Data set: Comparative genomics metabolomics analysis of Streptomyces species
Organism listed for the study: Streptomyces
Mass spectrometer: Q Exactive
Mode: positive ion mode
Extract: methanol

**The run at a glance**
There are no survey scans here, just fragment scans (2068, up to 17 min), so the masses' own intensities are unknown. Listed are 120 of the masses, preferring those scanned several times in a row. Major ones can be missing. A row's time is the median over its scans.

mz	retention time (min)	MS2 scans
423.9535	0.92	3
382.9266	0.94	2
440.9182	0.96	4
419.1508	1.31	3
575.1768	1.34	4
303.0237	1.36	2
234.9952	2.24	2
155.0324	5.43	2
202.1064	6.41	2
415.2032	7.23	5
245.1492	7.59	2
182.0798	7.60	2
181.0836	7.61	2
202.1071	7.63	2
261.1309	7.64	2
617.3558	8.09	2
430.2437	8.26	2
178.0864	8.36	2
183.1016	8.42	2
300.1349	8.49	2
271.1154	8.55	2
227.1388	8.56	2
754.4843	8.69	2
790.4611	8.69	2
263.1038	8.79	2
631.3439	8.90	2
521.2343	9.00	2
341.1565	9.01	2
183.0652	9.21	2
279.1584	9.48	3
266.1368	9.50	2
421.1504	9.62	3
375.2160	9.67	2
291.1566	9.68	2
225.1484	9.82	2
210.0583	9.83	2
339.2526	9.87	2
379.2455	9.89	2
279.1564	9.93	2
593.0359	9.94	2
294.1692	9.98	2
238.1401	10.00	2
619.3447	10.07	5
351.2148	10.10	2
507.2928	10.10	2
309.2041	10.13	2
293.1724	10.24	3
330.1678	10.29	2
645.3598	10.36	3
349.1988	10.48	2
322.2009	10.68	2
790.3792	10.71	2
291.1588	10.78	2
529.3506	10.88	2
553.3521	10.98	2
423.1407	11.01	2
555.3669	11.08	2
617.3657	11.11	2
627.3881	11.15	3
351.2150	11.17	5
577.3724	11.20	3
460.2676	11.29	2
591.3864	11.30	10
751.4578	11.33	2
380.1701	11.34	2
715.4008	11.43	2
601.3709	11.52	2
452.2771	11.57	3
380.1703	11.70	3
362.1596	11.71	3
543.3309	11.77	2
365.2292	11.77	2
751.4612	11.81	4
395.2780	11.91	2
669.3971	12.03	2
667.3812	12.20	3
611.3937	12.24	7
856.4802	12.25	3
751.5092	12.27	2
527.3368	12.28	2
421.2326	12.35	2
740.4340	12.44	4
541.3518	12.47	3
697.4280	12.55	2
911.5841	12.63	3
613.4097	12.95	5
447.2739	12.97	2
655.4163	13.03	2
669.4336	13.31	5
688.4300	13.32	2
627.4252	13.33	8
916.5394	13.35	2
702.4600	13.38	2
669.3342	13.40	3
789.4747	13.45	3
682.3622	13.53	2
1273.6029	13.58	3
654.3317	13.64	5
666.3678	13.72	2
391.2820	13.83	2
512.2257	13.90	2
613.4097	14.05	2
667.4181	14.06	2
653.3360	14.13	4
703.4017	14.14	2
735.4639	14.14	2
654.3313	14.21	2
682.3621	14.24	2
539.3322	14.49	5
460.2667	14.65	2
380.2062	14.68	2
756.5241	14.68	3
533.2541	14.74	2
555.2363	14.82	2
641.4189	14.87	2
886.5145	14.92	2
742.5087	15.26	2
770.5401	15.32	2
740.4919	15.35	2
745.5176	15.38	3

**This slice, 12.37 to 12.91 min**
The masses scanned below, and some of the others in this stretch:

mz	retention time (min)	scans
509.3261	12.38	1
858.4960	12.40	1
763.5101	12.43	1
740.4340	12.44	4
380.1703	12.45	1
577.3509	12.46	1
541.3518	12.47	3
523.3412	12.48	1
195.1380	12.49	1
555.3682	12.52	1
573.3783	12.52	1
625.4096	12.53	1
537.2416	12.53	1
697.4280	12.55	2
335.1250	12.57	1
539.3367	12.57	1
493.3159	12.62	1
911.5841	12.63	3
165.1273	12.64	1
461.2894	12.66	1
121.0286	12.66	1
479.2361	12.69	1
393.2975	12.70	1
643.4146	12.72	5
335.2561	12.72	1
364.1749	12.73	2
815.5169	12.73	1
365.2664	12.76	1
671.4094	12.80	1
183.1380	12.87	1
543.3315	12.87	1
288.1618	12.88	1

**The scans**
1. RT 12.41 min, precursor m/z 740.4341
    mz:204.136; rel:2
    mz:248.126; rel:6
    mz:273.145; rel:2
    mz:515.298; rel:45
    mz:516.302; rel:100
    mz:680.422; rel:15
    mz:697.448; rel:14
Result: Tentative composition C40H63NNaO10+.

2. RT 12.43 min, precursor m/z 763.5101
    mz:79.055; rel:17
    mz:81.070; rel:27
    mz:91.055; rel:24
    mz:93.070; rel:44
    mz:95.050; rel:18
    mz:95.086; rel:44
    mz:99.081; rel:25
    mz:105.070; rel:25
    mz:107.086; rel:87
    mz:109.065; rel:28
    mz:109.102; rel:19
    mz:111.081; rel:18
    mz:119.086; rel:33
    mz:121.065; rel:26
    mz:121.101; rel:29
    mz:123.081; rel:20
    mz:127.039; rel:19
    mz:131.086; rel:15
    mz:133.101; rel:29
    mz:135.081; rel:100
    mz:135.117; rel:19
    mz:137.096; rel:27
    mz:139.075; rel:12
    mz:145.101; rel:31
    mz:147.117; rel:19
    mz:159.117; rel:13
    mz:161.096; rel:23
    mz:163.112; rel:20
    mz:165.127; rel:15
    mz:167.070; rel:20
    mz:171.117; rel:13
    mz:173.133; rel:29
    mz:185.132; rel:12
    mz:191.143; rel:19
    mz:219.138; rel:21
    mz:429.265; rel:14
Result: Low-mass fragments fit 173.133 C13H17+, 163.112 C11H15O+, 159.117 C12H15+, 147.117 C11H15+, 145.101 C11H13+, 137.096 C9H13O+, 135.117 C10H15+, 135.081 C9H11O+, 133.101 C10H13+, 131.086 C10H11+, 127.039 C6H7O3+, 123.081 C8H11O+, 121.101 C9H13+, 121.065 C8H9O+, 119.086 C9H11+, 111.081 C7H11O+, 109.102 C8H13+, 109.065 C7H9O+, 107.086 C8H11+, 105.070 C8H9+, 99.081 C6H11O+, 95.086 C7H11+, 95.050 C6H7O+, 93.070 C7H9+, 91.055 C7H7+, 81.070 C6H9+, 79.055 C6H7+. Commonly read as 91.055 (benzyl or tropylium), though other structures fit.

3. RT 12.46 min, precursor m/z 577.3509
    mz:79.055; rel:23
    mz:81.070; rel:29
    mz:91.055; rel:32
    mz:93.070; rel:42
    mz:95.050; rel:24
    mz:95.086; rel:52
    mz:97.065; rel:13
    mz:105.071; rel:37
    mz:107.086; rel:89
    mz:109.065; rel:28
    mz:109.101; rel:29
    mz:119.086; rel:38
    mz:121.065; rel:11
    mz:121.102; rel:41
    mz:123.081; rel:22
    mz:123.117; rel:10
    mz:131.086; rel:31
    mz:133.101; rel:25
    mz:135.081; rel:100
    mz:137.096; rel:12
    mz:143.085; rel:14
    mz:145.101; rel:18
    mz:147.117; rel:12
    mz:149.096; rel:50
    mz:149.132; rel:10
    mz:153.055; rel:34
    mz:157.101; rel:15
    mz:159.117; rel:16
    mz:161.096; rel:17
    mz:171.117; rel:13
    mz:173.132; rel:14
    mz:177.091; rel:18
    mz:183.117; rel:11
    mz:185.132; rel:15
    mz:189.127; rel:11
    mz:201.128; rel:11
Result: Tentative composition C34H50NaO6+. This ion alone may not settle the call. Confidence 0.81.
Peaks:
201.128 C14H17O+
189.127 C13H17O+
185.132 C14H17+
183.117 C14H15+
177.091 C11H13O2+
173.132 C13H17+
171.117 C13H15+
161.096 C11H13O+
159.117 C12H15+
157.101 C12H13+
153.055 C8H9O3+
149.132 C11H17+
149.096 C10H13O+
147.117 C11H15+
145.101 C11H13+
143.085 C11H11+
137.096 C9H13O+
135.081 C9H11O+
133.101 C10H13+
131.086 C10H11+
123.117 C9H15+
123.081 C8H11O+
121.102 C9H13+
121.065 C8H9O+
119.086 C9H11+
109.101 C8H13+
109.065 C7H9O+
107.086 C8H11+
105.071 C8H9+
97.065 C6H9O+
95.086 C7H11+
95.050 C6H7O+
93.070 C7H9+
91.055 C7H7+
81.070 C6H9+
79.055 C6H7+

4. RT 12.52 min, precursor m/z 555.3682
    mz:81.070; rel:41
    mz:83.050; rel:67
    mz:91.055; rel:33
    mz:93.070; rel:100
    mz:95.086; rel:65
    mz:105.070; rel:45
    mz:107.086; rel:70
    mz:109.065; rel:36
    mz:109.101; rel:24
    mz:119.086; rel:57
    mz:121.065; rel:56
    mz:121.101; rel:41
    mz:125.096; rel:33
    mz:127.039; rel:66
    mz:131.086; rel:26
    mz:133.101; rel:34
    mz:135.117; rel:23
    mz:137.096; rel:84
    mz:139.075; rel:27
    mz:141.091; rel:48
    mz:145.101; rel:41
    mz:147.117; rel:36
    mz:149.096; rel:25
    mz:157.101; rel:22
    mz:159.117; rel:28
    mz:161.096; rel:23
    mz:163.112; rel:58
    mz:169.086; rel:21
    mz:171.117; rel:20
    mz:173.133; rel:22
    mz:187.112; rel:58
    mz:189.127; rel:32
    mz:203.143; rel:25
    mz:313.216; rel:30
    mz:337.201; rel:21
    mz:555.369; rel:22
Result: The ion is C34H51O6+. Confidence 0.96.
Peaks:
555.369 C34H51O6+ precursor
337.201 C19H29O5+
203.143 C14H19O+
189.127 C13H17O+
187.112 C13H15O+
173.133 C13H17+
171.117 C13H15+
169.086 C9H13O3+
163.112 C11H15O+
161.096 C11H13O+
159.117 C12H15+
157.101 C12H13+
149.096 C10H13O+
147.117 C11H15+
145.101 C11H13+
141.091 C8H13O2+
139.075 C8H11O2+
137.096 C9H13O+
135.117 C10H15+
133.101 C10H13+
131.086 C10H11+
127.039 C6H7O3+
125.096 C8H13O+
121.101 C9H13+
121.065 C8H9O+
119.086 C9H11+
109.101 C8H13+
109.065 C7H9O+
107.086 C8H11+
105.070 C8H9+
95.086 C7H11+
93.070 C7H9+
91.055 C7H7+
83.050 C5H7O+
81.070 C6H9+

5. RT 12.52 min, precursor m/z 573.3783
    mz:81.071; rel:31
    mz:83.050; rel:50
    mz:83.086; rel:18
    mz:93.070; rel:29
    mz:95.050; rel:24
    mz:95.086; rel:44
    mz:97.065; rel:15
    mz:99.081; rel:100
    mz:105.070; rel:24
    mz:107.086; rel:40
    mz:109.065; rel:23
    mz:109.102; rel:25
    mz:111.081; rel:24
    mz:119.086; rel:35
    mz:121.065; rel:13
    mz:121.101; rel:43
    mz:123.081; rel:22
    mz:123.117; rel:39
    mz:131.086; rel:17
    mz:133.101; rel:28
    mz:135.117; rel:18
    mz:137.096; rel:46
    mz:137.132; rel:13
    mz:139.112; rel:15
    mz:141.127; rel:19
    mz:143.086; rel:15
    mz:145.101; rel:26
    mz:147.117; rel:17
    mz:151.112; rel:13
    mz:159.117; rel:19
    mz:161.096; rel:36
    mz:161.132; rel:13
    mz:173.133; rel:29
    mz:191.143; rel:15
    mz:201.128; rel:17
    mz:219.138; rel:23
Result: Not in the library, but it fragments like carbenoxolone (CC1(C(=O)O)CCC2(C)CCC3(C)C(=CC(=O)C4C5(C)CCC(OC(=O)CCC(=O)O)C(C)(C)C5CCC43C)C2C1) offset by +2.0157 = +H2. Likely C34H52O7, observed as [M+H]+. The scaffold is a hypothesis.
Peaks:
191.143 C13H19O+
173.133 C13H17+
161.132 C12H17+
161.096 C11H13O+
159.117 C12H15+
151.112 C10H15O+
147.117 C11H15+
145.101 C11H13+
143.086 C11H11+
141.127 C9H17O+
139.112 C9H15O+
137.132 C10H17+
137.096 C9H13O+
135.117 C10H15+
133.101 C10H13+
131.086 C10H11+
123.117 C9H15+
123.081 C8H11O+
121.101 C9H13+
121.065 C8H9O+
119.086 C9H11+
111.081 C7H11O+
109.102 C8H13+
109.065 C7H9O+
107.086 C8H11+
105.070 C8H9+
97.065 C6H9O+
95.086 C7H11+
95.050 C6H7O+
93.070 C7H9+
83.086 C6H11+
83.050 C5H7O+
81.071 C6H9+

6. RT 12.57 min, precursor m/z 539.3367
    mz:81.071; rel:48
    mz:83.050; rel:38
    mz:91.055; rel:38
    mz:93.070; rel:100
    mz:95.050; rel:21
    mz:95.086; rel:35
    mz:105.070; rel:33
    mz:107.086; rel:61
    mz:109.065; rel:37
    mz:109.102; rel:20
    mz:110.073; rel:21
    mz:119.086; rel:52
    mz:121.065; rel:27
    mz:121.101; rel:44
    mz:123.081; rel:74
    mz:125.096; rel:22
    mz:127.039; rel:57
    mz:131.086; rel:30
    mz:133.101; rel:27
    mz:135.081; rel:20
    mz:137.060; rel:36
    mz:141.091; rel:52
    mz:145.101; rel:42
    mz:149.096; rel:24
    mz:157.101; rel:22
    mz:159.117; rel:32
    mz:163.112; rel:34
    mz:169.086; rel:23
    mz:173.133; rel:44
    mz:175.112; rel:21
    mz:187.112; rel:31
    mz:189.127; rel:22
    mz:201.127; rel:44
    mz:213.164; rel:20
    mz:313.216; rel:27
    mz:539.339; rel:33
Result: Tentative composition C33H47O6+. Confidence 0.79.
Peaks:
539.339 C33H47O6+ precursor
213.164 C16H21+
201.127 C14H17O+
189.127 C13H17O+
187.112 C13H15O+
175.112 C12H15O+
173.133 C13H17+
169.086 C9H13O3+
163.112 C11H15O+
159.117 C12H15+
157.101 C12H13+
149.096 C10H13O+
145.101 C11H13+
141.091 C8H13O2+
137.060 C8H9O2+
135.081 C9H11O+
133.101 C10H13+
131.086 C10H11+
127.039 C6H7O3+
125.096 C8H13O+
123.081 C8H11O+
121.101 C9H13+
121.065 C8H9O+
119.086 C9H11+
109.102 C8H13+
109.065 C7H9O+
107.086 C8H11+
105.070 C8H9+
95.086 C7H11+
95.050 C6H7O+
93.070 C7H9+
91.055 C7H7+
83.050 C5H7O+
81.071 C6H9+

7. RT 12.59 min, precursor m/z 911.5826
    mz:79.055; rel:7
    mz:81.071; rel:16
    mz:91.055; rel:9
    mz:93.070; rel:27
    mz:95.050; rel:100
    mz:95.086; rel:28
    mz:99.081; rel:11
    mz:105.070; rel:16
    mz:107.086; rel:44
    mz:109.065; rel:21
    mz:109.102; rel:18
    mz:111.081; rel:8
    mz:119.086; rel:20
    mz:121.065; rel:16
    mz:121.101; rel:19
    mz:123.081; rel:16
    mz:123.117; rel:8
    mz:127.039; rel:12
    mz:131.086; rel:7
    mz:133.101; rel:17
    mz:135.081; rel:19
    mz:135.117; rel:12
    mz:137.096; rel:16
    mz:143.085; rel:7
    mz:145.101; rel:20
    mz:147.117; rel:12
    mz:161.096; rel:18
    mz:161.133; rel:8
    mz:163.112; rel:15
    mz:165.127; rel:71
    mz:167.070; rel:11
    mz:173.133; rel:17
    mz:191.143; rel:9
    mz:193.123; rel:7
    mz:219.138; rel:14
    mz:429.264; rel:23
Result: Low-mass fragments fit 173.133 C13H17+, 165.127 C11H17O+, 163.112 C11H15O+, 161.133 C12H17+, 161.096 C11H13O+, 145.101 C11H13+, 143.085 C11H11+, 137.096 C9H13O+, 135.117 C10H15+, 135.081 C9H11O+, 133.101 C10H13+, 131.086 C10H11+, 127.039 C6H7O3+, 123.117 C9H15+, 123.081 C8H11O+, 121.101 C9H13+, 121.065 C8H9O+, 119.086 C9H11+, 111.081 C7H11O+, 109.102 C8H13+, 109.065 C7H9O+, 107.086 C8H11+, 105.070 C8H9+, 99.081 C6H11O+, 95.086 C7H11+, 95.050 C6H7O+, 93.070 C7H9+, 91.055 C7H7+, 81.071 C6H9+, 79.055 C6H7+.

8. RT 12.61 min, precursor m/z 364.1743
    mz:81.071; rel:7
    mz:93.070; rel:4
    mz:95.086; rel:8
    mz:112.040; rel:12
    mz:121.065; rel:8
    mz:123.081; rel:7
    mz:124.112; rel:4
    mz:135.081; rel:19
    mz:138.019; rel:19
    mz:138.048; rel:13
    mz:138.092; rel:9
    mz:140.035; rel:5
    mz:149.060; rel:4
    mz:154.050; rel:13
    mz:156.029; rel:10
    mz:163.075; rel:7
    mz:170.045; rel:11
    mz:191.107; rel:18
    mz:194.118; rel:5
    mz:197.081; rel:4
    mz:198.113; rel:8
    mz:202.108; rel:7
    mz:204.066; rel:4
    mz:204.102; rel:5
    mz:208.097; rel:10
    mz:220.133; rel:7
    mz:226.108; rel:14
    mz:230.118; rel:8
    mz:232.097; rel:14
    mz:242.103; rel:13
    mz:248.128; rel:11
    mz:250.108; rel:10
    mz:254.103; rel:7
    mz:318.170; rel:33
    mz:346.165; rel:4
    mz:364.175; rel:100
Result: Tentative composition C19H26NO6+. This scan alone may not settle the call. Confidence 0.84.
Peaks:
364.175 C19H26NO6+ precursor
346.165 C19H24NO5+ (loss of H2O)
318.170 C18H24NO4+ (loss of CH2O2)
254.103 C12H16NO5+ (loss of C7H10O)
250.108 C13H16NO4+ (loss of C6H10O2)
248.128 C14H18NO3+ (loss of C5H8O3)
242.103 C11H16NO5+ (loss of C8H10O)
232.097 C13H14NO3+ (loss of C6H12O3)
230.118 C14H16NO2+ (loss of C5H10O4)
226.108 C11H16NO4+ (loss of C8H10O2)
220.133 C13H18NO2+ (loss of C6H8O4)
208.097 C11H14NO3+ (loss of C8H12O3)
204.102 C12H14NO2+ (loss of C7H12O4)
204.066 C11H10NO3+ (loss of C8H16O3)
202.108 C9H16NO4+ (loss of C10H10O2)
198.113 C10H16NO3+ (loss of C9H10O3)
197.081 C10H13O4+ (loss of C9H13NO2)
194.118 C11H16NO2+ (loss of C8H10O4)
191.107 C12H15O2+ (loss of C7H11NO4)
170.045 C7H8NO4+ (loss of C12H18O2)
163.075 C10H11O2+
156.029 C6H6NO4+
154.050 C7H8NO3+
149.060 C9H9O2+
140.035 C6H6NO3+
138.092 C8H12NO+
138.019 C6H4NO3+
135.081 C9H11O+
124.112 C8H14N+
123.081 C8H11O+
121.065 C8H9O+
112.040 C5H6NO2+
95.086 C7H11+
93.070 C7H9+
81.071 C6H9+

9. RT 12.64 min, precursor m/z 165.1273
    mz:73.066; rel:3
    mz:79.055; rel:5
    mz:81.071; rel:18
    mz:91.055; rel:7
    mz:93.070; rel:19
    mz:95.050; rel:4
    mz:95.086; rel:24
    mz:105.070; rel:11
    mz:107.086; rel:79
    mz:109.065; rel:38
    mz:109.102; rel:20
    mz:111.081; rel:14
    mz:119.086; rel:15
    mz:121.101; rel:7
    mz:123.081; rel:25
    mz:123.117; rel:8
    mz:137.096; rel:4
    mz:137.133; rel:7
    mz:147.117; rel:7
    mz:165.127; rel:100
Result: The ion is C11H17O+. Confidence 1.00.
Peaks:
165.127 C11H17O+ precursor
147.117 C11H15+ (loss of H2O)
137.133 C10H17+ (loss of CO)
137.096 C9H13O+ (loss of C2H4)
123.117 C9H15+ (loss of C2H2O)
123.081 C8H11O+ (loss of C3H6)
121.101 C9H13+ (loss of C2H4O)
119.086 C9H11+ (loss of C2H6O)
111.081 C7H11O+ (loss of C4H6)
109.102 C8H13+ (loss of C3H4O)
109.065 C7H9O+ (loss of C4H8)
107.086 C8H11+ (loss of C3H6O)
105.070 C8H9+ (loss of C3H8O)
95.086 C7H11+ (loss of C4H6O)
95.050 C6H7O+ (loss of C5H10)
93.070 C7H9+ (loss of C4H8O)
91.055 C7H7+ (loss of C4H10O)
81.071 C6H9+ (loss of C5H8O)
79.055 C6H7+ (loss of C5H10O)
73.066 C4H9O+ (loss of C7H8)

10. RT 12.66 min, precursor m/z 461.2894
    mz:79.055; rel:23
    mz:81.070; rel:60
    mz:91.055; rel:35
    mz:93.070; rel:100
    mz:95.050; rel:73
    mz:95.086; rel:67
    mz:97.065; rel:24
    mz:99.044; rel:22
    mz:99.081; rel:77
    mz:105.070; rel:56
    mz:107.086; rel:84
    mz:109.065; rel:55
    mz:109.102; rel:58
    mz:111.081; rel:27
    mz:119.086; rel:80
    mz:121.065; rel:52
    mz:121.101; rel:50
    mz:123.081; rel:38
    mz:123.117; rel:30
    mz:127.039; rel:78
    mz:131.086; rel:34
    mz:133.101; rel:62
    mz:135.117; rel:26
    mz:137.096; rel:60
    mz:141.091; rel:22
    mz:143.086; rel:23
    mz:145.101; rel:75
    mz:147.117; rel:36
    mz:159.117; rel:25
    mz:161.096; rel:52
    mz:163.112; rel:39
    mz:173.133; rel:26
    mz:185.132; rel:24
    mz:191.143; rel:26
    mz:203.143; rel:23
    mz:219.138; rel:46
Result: The ion is C27H41O6+. Confidence 0.96.
Peaks:
219.138 C14H19O2+
203.143 C14H19O+
191.143 C13H19O+
185.132 C14H17+
173.133 C13H17+
163.112 C11H15O+
161.096 C11H13O+
159.117 C12H15+
147.117 C11H15+
145.101 C11H13+
143.086 C11H11+
141.091 C8H13O2+
137.096 C9H13O+
135.117 C10H15+
133.101 C10H13+
131.086 C10H11+
127.039 C6H7O3+
123.117 C9H15+
123.081 C8H11O+
121.101 C9H13+
121.065 C8H9O+
119.086 C9H11+
111.081 C7H11O+
109.102 C8H13+
109.065 C7H9O+
107.086 C8H11+
105.070 C8H9+
99.081 C6H11O+
99.044 C5H7O2+
97.065 C6H9O+
95.086 C7H11+
95.050 C6H7O+
93.070 C7H9+
91.055 C7H7+
81.070 C6H9+
79.055 C6H7+

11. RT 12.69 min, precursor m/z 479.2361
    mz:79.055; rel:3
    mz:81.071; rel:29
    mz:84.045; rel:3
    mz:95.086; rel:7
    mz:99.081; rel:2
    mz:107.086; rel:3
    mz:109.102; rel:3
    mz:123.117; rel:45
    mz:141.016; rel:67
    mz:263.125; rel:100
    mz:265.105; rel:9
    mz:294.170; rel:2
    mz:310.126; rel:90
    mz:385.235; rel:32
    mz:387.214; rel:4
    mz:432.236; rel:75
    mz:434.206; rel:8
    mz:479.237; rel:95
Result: Likely formula C22H36N2O8 ([M+Na]+, ion C22H36N2NaO8+). Confidence 0.91.
Peaks:
479.237 C22H36N2NaO8+ precursor
385.235 C19H33N2O6+ (loss of C3H3NaO2)
310.126 C13H21NNaO6+ (loss of C9H15NO2)
141.016 C4H6NaO4+
123.117 C9H15+
95.086 C7H11+
81.071 C6H9+

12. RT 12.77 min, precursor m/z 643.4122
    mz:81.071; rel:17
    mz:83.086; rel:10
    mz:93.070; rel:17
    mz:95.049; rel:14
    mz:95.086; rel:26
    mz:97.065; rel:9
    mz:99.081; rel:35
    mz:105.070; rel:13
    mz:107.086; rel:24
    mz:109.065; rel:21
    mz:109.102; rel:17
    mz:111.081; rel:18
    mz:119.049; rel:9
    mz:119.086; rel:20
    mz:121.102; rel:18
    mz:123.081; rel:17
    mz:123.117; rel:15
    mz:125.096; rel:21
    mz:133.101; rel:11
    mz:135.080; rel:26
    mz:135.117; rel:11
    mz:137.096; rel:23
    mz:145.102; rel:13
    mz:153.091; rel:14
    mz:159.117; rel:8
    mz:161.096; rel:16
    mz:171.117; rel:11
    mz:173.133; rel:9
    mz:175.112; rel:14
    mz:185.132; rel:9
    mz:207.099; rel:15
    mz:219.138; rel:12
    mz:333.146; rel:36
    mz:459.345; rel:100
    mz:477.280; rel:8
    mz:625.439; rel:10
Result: Low-mass fragments fit 173.133 C13H17+, 161.096 C11H13O+, 159.117 C12H15+, 145.102 C11H13+, 137.096 C9H13O+, 135.117 C10H15+, 135.080 C9H11O+, 133.101 C10H13+, 125.096 C8H13O+, 123.117 C9H15+, 123.081 C8H11O+, 121.102 C9H13+, 119.086 C9H11+, 111.081 C7H11O+, 109.102 C8H13+, 109.065 C7H9O+, 107.086 C8H11+, 105.070 C8H9+, 99.081 C6H11O+, 97.065 C6H9O+, 95.086 C7H11+, 95.049 C6H7O+, 93.070 C7H9+, 83.086 C6H11+, 81.071 C6H9+.

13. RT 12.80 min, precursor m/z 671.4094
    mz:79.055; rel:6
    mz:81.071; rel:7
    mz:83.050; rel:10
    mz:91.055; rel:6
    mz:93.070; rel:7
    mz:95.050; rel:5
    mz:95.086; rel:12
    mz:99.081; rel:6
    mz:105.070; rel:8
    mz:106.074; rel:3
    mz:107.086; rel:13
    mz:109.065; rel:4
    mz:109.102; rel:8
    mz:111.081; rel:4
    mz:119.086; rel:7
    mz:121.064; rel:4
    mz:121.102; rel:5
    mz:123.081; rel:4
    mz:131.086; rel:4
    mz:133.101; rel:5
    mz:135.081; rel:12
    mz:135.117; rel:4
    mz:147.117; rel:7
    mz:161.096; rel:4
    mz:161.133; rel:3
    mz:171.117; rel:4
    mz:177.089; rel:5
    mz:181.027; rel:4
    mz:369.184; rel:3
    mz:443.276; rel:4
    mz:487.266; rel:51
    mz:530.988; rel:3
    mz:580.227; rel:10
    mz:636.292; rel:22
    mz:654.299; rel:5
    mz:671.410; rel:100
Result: Low-mass fragments fit 171.117 C13H15+, 161.133 C12H17+, 147.117 C11H15+, 135.117 C10H15+, 135.081 C9H11O+, 133.101 C10H13+, 131.086 C10H11+, 123.081 C8H11O+, 121.102 C9H13+, 119.086 C9H11+, 111.081 C7H11O+, 109.102 C8H13+, 109.065 C7H9O+, 107.086 C8H11+, 105.070 C8H9+, 99.081 C6H11O+, 93.070 C7H9+, 91.055 C7H7+, 81.071 C6H9+.

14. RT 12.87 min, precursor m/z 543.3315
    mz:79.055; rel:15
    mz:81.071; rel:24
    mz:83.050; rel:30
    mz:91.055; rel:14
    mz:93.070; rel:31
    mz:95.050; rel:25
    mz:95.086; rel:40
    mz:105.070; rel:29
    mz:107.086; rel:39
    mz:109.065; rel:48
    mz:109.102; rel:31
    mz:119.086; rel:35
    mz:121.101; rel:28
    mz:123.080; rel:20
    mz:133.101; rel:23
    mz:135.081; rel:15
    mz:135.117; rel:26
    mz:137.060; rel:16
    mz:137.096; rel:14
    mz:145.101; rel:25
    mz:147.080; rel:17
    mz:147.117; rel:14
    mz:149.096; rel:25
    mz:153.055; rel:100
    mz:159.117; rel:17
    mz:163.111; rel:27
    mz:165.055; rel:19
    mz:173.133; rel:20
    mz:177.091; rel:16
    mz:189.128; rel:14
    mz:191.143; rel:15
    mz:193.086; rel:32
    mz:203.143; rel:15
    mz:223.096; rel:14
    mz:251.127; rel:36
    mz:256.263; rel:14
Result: Likely formula C32H46O7 ([M+H]+, ion C32H47O7+). Confidence 0.76.
Peaks:
203.143 C14H19O+
193.086 C11H13O3+
191.143 C13H19O+
189.128 C13H17O+
177.091 C11H13O2+
173.133 C13H17+
165.055 C9H9O3+
163.111 C11H15O+
159.117 C12H15+
153.055 C8H9O3+
149.096 C10H13O+
147.117 C11H15+
147.080 C10H11O+
145.101 C11H13+
137.096 C9H13O+
137.060 C8H9O2+
135.117 C10H15+
135.081 C9H11O+
133.101 C10H13+
123.080 C8H11O+
121.101 C9H13+
119.086 C9H11+
109.102 C8H13+
109.065 C7H9O+
107.086 C8H11+
105.070 C8H9+
95.086 C7H11+
95.050 C6H7O+
93.070 C7H9+
91.055 C7H7+
83.050 C5H7O+
81.071 C6H9+
79.055 C6H7+

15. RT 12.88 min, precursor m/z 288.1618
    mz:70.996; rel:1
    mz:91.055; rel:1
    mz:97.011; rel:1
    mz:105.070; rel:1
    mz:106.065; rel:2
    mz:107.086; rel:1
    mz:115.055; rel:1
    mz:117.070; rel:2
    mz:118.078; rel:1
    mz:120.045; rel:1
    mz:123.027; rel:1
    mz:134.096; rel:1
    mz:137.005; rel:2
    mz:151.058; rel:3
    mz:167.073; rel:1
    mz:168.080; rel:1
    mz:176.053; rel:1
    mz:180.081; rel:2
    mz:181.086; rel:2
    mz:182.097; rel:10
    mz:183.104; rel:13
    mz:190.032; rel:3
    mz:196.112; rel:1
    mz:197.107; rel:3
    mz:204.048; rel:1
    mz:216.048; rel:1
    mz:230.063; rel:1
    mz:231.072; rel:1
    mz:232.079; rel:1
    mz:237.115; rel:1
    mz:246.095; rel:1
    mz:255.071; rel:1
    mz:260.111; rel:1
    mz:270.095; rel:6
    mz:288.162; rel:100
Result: Unassigned.

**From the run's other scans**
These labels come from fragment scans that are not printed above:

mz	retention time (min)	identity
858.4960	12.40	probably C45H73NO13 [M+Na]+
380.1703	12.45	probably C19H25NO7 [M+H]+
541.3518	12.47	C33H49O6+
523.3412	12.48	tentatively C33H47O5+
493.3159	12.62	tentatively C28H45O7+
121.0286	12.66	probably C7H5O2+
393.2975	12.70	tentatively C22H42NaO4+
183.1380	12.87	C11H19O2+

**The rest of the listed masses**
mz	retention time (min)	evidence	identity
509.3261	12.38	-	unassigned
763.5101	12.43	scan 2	unassigned
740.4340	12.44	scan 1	tentatively C40H63NNaO10+
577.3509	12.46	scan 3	tentatively C34H50NaO6+
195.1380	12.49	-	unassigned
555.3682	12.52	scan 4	C34H51O6+
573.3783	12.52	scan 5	probably C34H52O7 [M+H]+
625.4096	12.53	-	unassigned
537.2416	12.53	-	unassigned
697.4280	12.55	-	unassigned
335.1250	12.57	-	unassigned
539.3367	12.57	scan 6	tentatively C33H47O6+
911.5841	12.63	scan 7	unassigned
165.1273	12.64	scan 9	C11H17O+
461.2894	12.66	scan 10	C27H41O6+
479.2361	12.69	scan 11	probably C22H36N2O8 [M+Na]+
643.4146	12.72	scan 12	unassigned
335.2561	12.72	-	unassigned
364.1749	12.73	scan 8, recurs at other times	tentatively C19H26NO6+ (perhaps background, or a peak's tail)
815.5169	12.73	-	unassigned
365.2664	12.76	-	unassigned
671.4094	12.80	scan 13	unassigned
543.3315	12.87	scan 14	probably C32H46O7 [M+H]+
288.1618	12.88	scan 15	unassigned